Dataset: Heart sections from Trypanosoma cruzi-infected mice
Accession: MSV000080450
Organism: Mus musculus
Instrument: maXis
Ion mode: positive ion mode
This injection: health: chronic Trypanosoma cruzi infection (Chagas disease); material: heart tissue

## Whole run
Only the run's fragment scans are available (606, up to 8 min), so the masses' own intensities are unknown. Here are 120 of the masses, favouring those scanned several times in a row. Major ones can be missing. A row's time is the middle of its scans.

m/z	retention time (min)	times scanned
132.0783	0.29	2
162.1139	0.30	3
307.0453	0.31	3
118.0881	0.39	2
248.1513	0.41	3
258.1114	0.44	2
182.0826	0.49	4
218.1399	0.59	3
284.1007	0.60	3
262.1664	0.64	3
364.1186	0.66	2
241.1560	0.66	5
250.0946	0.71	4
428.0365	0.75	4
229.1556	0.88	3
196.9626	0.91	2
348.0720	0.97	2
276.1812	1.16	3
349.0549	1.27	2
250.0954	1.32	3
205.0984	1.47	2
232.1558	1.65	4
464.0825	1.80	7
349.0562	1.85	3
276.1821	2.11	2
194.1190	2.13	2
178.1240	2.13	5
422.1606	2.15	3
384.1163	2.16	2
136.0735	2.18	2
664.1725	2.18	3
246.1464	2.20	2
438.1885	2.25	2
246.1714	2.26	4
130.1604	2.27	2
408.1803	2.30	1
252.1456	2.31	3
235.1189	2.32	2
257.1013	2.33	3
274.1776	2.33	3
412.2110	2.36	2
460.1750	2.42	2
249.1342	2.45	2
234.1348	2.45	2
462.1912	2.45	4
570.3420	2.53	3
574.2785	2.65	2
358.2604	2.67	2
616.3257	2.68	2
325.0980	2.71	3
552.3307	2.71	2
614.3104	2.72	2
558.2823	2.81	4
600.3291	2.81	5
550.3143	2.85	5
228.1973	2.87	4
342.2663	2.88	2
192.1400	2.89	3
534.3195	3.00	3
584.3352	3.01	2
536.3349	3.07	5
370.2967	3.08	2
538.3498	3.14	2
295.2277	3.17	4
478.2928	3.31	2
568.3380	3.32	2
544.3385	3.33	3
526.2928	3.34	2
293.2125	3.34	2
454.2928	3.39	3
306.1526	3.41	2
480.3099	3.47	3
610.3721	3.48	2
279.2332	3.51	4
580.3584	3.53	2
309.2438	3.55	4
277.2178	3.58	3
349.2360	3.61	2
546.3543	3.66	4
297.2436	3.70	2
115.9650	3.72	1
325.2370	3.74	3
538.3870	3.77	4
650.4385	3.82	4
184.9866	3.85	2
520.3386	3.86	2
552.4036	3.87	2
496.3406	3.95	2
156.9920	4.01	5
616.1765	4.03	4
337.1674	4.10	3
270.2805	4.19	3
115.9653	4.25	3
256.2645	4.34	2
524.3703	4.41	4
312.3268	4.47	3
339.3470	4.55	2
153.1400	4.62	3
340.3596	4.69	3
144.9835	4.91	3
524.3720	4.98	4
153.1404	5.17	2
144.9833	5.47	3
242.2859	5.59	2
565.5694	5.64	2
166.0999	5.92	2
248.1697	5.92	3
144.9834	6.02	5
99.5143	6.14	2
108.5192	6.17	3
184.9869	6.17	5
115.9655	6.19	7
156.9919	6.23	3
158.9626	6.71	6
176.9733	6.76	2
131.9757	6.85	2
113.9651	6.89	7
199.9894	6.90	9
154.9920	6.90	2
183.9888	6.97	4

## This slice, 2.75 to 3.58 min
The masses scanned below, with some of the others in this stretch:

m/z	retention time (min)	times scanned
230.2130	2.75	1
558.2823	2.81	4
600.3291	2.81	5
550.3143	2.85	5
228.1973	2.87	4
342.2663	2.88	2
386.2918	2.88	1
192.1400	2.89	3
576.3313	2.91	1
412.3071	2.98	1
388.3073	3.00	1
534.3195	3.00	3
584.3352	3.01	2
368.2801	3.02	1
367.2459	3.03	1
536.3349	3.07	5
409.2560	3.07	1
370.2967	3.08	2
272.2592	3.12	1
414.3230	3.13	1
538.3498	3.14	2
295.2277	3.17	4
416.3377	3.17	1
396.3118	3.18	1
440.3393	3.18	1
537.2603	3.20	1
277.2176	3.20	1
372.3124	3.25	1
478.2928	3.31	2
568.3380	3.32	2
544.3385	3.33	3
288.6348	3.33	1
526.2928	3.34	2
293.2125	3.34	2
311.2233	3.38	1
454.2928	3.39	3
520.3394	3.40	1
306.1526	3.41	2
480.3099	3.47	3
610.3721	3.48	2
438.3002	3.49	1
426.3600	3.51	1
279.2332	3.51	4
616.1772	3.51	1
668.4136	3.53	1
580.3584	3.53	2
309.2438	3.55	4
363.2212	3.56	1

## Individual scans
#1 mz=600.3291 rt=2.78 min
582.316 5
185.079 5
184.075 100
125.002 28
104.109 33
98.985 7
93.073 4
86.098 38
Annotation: Ion C30H51NO9P+, likely [M+H]+ of C30H50NO9P; structure open. Confidence 0.72.
Peak formulas, by exact mass:
184.075 = C5H15NO4P+
125.002 = C2H6O4P+
104.109 = C5H14NO+
98.985 = H4O4P+
93.073 = C7H9+
86.098 = C5H12N+

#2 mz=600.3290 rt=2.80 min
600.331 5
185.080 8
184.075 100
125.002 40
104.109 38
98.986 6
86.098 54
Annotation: Ion C30H51NO9P+, likely [M+H]+ of C30H50NO9P; structure open. Confidence 0.72.
Peak formulas, by exact mass:
600.331 = C30H51NO9P+ (precursor)
184.075 = C5H15NO4P+
125.002 = C2H6O4P+
104.109 = C5H14NO+
98.986 = H4O4P+
86.098 = C5H12N+

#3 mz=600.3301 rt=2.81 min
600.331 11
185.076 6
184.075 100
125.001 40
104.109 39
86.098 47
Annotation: Ion C30H51NO9P+, likely [M+H]+ of C30H50NO9P; structure open. Confidence 0.73.
Peak formulas, by exact mass:
600.331 = C30H51NO9P+ (precursor)
184.075 = C5H15NO4P+
125.001 = C2H6O4P+
104.109 = C5H14NO+
86.098 = C5H12N+

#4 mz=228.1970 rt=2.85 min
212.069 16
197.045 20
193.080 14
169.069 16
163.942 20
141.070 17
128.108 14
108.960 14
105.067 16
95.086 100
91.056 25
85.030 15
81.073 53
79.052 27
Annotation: Tentative composition C13H26NO2+. Confidence 0.84.
Possible structures for C13H22O2 [M+NH4]+ (probability):
Neryl propionate, CCC(=O)OCC=C(C)CCC=C(C)C (10%)
other (90%)
Peak formulas, by exact mass:
128.108 = C7H14NO+
95.086 = C7H11+
91.056 = C7H7+
85.030 = C4H5O2+
81.073 = C6H9+

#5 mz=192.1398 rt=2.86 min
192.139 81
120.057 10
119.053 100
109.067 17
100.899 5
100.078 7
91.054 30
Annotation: The ion is C12H18NO+.

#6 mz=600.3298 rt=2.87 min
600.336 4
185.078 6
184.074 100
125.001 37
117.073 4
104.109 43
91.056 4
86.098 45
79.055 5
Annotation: Ion C30H51NO9P+, likely [M+H]+ of C30H50NO9P; structure open. Confidence 0.72.
Peak formulas, by exact mass:
600.336 = C30H51NO9P+ (precursor)
184.074 = C5H15NO4P+
125.001 = C2H6O4P+
104.109 = C5H14NO+
91.056 = C7H7+
86.098 = C5H12N+
79.055 = C6H7+

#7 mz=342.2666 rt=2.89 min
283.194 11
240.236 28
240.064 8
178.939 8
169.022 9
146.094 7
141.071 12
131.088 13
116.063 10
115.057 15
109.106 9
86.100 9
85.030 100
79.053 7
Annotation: The ion is C19H36NO4+. This scan alone may not settle the call. Confidence 0.95.
Peak formulas, by exact mass:
283.194 = C16H27O4+
240.236 = C15H30NO+
141.071 = C11H9+
131.088 = C10H11+
115.057 = C9H7+
85.030 = C4H5O2+

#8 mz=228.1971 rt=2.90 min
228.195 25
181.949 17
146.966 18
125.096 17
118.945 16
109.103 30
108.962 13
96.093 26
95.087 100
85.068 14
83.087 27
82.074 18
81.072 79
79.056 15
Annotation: Tentative composition C13H26NO2+. Confidence 0.77.
Peak formulas, by exact mass:
125.096 = C8H13O+
109.103 = C8H13+
95.087 = C7H11+
83.087 = C6H11+
81.072 = C6H9+
79.056 = C6H7+

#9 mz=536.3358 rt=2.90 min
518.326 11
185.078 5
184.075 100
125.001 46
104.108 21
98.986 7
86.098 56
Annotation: Ion C26H51NO8P+, likely [M+H]+ of C26H50NO8P; structure open. Confidence 0.99.
Peak formulas, by exact mass:
518.326 = C26H49NO7P+
184.075 = C5H15NO4P+
125.001 = C2H6O4P+
104.108 = C5H14NO+
98.986 = H4O4P+
86.098 = C5H12N+

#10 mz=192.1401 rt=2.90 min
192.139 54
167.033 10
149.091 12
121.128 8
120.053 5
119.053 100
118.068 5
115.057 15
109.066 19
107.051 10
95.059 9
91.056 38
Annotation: The ion is C12H18NO+.

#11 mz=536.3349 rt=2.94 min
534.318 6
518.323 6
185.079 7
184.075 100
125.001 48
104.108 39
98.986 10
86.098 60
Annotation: Ion C26H51NO8P+, likely [M+H]+ of C26H50NO8P; structure open. Confidence 0.99.
Peak formulas, by exact mass:
184.075 = C5H15NO4P+
125.001 = C2H6O4P+
104.108 = C5H14NO+
98.986 = H4O4P+
86.098 = C5H12N+

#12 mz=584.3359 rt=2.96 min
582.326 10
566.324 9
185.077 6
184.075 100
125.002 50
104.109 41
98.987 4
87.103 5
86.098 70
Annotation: A weak lead: LPC 22:6;O, C30H50NO8P, [M+H]+. Confidence 0.58.
Peak formulas, by exact mass:
566.324 = C30H49NO7P+
184.075 = C5H15NO4P+
125.002 = C2H6O4P+
104.109 = C5H14NO+
98.987 = H4O4P+
86.098 = C5H12N+

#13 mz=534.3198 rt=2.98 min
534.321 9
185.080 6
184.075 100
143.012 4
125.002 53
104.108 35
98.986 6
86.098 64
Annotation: Probably PC 18:2, C26H48NO8P, as [M+H]+. Confidence 0.70.
Peak formulas, by exact mass:
534.321 = C26H49NO8P+ (precursor)
184.075 = C5H15NO4P+
143.012 = C2H8O5P+
125.002 = C2H6O4P+
104.108 = C5H14NO+
98.986 = H4O4P+
86.098 = C5H12N+

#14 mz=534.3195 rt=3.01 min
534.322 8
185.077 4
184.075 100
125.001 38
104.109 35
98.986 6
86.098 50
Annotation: Probably PC 18:2, C26H48NO8P, as [M+H]+. Confidence 0.70.
Peak formulas, by exact mass:
534.322 = C26H49NO8P+ (precursor)
184.075 = C5H15NO4P+
125.001 = C2H6O4P+
104.109 = C5H14NO+
98.986 = H4O4P+
86.098 = C5H12N+

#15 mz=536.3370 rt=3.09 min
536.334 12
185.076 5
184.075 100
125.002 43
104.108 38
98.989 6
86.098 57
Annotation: Ion C26H51NO8P+, likely [M+H]+ of C26H50NO8P; structure open. Confidence 0.99.
Peak formulas, by exact mass:
536.334 = C26H51NO8P+ (precursor)
184.075 = C5H15NO4P+
125.002 = C2H6O4P+
104.108 = C5H14NO+
86.098 = C5H12N+

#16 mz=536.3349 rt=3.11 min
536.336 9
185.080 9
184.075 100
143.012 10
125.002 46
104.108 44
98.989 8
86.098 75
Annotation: Ion C26H51NO8P+, likely [M+H]+ of C26H50NO8P; structure open. Confidence 0.98.
Peak formulas, by exact mass:
536.336 = C26H51NO8P+ (precursor)
184.075 = C5H15NO4P+
143.012 = C2H8O5P+
125.002 = C2H6O4P+
104.108 = C5H14NO+
86.098 = C5H12N+

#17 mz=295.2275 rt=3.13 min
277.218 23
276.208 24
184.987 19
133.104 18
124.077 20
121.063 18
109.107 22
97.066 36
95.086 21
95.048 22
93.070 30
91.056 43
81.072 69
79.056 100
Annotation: The ion is C18H31O3+.

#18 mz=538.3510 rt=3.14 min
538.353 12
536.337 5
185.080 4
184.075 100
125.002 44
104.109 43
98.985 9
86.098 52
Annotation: Ion C26H53NO8P+, likely [M+H]+ of C26H52NO8P; structure open. Confidence 0.97. Likely class: Glycerophospholipids.
Peak formulas, by exact mass:
538.353 = C26H53NO8P+ (precursor)
184.075 = C5H15NO4P+
125.002 = C2H6O4P+
104.109 = C5H14NO+
98.985 = H4O4P+
86.098 = C5H12N+

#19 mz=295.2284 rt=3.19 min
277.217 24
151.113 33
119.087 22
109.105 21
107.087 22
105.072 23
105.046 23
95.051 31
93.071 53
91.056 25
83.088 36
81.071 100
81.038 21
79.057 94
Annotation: Tentative composition C18H31O3+. Confidence 0.80.
Peak formulas, by exact mass:
277.217 = C18H29O2+
151.113 = C10H15O+
119.087 = C9H11+
107.087 = C8H11+
105.072 = C8H9+
95.051 = C6H7O+
93.071 = C7H9+
91.056 = C7H7+
83.088 = C6H11+
81.071 = C6H9+
79.057 = C6H7+

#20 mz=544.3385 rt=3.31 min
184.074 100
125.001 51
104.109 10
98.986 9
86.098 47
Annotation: A weak lead: LPC 20:4, C28H50NO7P, [M+H]+. Confidence 0.60.
Peak formulas, by exact mass:
184.074 = C5H15NO4P+
125.001 = C2H6O4P+
104.109 = C5H14NO+
98.986 = H4O4P+
86.098 = C5H12N+

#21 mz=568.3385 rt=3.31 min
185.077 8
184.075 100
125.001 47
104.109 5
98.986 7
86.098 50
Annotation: A weak lead: LPC 22:6, C30H50NO7P, [M+H]+. Confidence 0.53.
Peak formulas, by exact mass:
184.075 = C5H15NO4P+
125.001 = C2H6O4P+
104.109 = C5H14NO+
98.986 = H4O4P+
86.098 = C5H12N+

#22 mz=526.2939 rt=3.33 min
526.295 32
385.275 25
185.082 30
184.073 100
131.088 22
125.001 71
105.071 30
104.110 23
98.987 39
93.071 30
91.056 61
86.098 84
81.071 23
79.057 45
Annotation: Tentative composition C27H45NO7P+. Confidence 0.52.
Peak formulas, by exact mass:
526.295 = C27H45NO7P+ (precursor)
185.082 = C9H13O4+
184.073 = C5H15NO4P+
131.088 = C10H11+
125.001 = C2H6O4P+
105.071 = C8H9+
98.987 = H4O4P+
93.071 = C7H9+
91.056 = C7H7+
86.098 = C5H12N+
81.071 = C6H9+
79.057 = C6H7+

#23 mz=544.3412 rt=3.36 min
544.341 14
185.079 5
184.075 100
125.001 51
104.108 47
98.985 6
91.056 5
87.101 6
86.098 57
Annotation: A weak lead: LPC 20:4, C28H50NO7P, [M+H]+. Confidence 0.61.
Peak formulas, by exact mass:
544.341 = C28H51NO7P+ (precursor)
184.075 = C5H15NO4P+
125.001 = C2H6O4P+
104.108 = C5H14NO+
98.985 = H4O4P+
91.056 = C7H7+
86.098 = C5H12N+

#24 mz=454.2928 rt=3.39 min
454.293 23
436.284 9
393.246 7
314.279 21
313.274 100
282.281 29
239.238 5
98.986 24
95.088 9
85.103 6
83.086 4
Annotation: Probably LPE 16:0, C21H44NO7P, as [M+H]+. Confidence 0.81.
Peak formulas, by exact mass:
454.293 = C21H45NO7P+ (precursor)
436.284 = C21H43NO6P+
393.246 = C19H38O6P+
313.274 = C19H37O3+
282.281 = C18H36NO+
239.238 = C16H31O+
98.986 = H4O4P+
95.088 = C7H11+
85.103 = C6H13+
83.086 = C6H11+

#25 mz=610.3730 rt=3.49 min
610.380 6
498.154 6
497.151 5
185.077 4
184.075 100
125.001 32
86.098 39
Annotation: A weak lead: PC 21:1;O2, C29H56NO10P, [M+H]+. This scan alone may not settle the call. Confidence 0.90.
Peak formulas, by exact mass:
610.380 = C29H57NO10P+ (precursor)
184.075 = C5H15NO4P+
125.001 = C2H6O4P+
86.098 = C5H12N+

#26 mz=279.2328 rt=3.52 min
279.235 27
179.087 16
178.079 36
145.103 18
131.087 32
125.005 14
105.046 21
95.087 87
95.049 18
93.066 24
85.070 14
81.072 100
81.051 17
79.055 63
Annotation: Tentative composition C18H31O2+. Confidence 0.83.
Peak formulas, by exact mass:
279.235 = C18H31O2+ (precursor)
145.103 = C11H13+
131.087 = C10H11+
95.087 = C7H11+
95.049 = C6H7O+
81.072 = C6H9+
79.055 = C6H7+

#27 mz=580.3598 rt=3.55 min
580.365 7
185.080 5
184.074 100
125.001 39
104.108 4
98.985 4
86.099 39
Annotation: Ion C28H55NO9P+, likely [M+H]+ of C28H54NO9P; structure open. Confidence 0.91.
Peak formulas, by exact mass:
580.365 = C28H55NO9P+ (precursor)
184.074 = C5H15NO4P+
125.001 = C2H6O4P+
104.108 = C5H14NO+
98.985 = H4O4P+
86.099 = C5H12N+

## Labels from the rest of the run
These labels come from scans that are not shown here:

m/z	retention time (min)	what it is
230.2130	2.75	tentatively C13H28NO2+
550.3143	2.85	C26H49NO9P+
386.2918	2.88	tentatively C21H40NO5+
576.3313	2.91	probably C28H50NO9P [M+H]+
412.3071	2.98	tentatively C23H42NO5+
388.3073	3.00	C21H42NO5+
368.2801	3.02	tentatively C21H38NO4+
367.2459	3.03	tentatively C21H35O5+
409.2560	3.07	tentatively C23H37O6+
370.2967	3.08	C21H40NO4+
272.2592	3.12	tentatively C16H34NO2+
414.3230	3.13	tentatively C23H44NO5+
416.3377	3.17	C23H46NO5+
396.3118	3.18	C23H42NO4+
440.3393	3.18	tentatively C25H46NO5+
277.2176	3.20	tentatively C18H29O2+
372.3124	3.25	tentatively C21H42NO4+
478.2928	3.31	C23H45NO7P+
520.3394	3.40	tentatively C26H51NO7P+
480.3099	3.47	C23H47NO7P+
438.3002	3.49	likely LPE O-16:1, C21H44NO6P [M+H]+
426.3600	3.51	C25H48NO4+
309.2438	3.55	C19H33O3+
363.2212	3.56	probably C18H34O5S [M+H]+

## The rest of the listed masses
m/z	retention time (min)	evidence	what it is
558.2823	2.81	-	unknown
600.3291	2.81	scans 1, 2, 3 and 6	probably C30H50NO9P [M+H]+
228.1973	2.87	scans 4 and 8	tentatively C13H26NO2+
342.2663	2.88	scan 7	probably C19H36NO4+
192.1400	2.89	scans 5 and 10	probably C12H18NO+
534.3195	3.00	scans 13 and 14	likely PC 18:2, C26H48NO8P [M+H]+
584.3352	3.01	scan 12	tentatively LPC 22:6;O, C30H50NO8P [M+H]+
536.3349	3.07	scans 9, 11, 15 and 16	probably C26H50NO8P [M+H]+
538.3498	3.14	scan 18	probably C26H52NO8P [M+H]+
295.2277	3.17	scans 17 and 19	probably C18H31O3+
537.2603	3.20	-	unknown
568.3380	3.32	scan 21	tentatively LPC 22:6, C30H50NO7P [M+H]+
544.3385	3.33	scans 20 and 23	tentatively LPC 20:4, C28H50NO7P [M+H]+
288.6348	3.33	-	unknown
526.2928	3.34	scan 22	tentatively C27H45NO7P+
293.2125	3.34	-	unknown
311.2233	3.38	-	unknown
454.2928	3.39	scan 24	likely LPE 16:0, C21H44NO7P [M+H]+
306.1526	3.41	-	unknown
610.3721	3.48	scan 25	tentatively PC 21:1;O2, C29H56NO10P [M+H]+
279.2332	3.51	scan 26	tentatively C18H31O2+
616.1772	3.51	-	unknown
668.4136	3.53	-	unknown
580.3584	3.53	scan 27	probably C28H54NO9P [M+H]+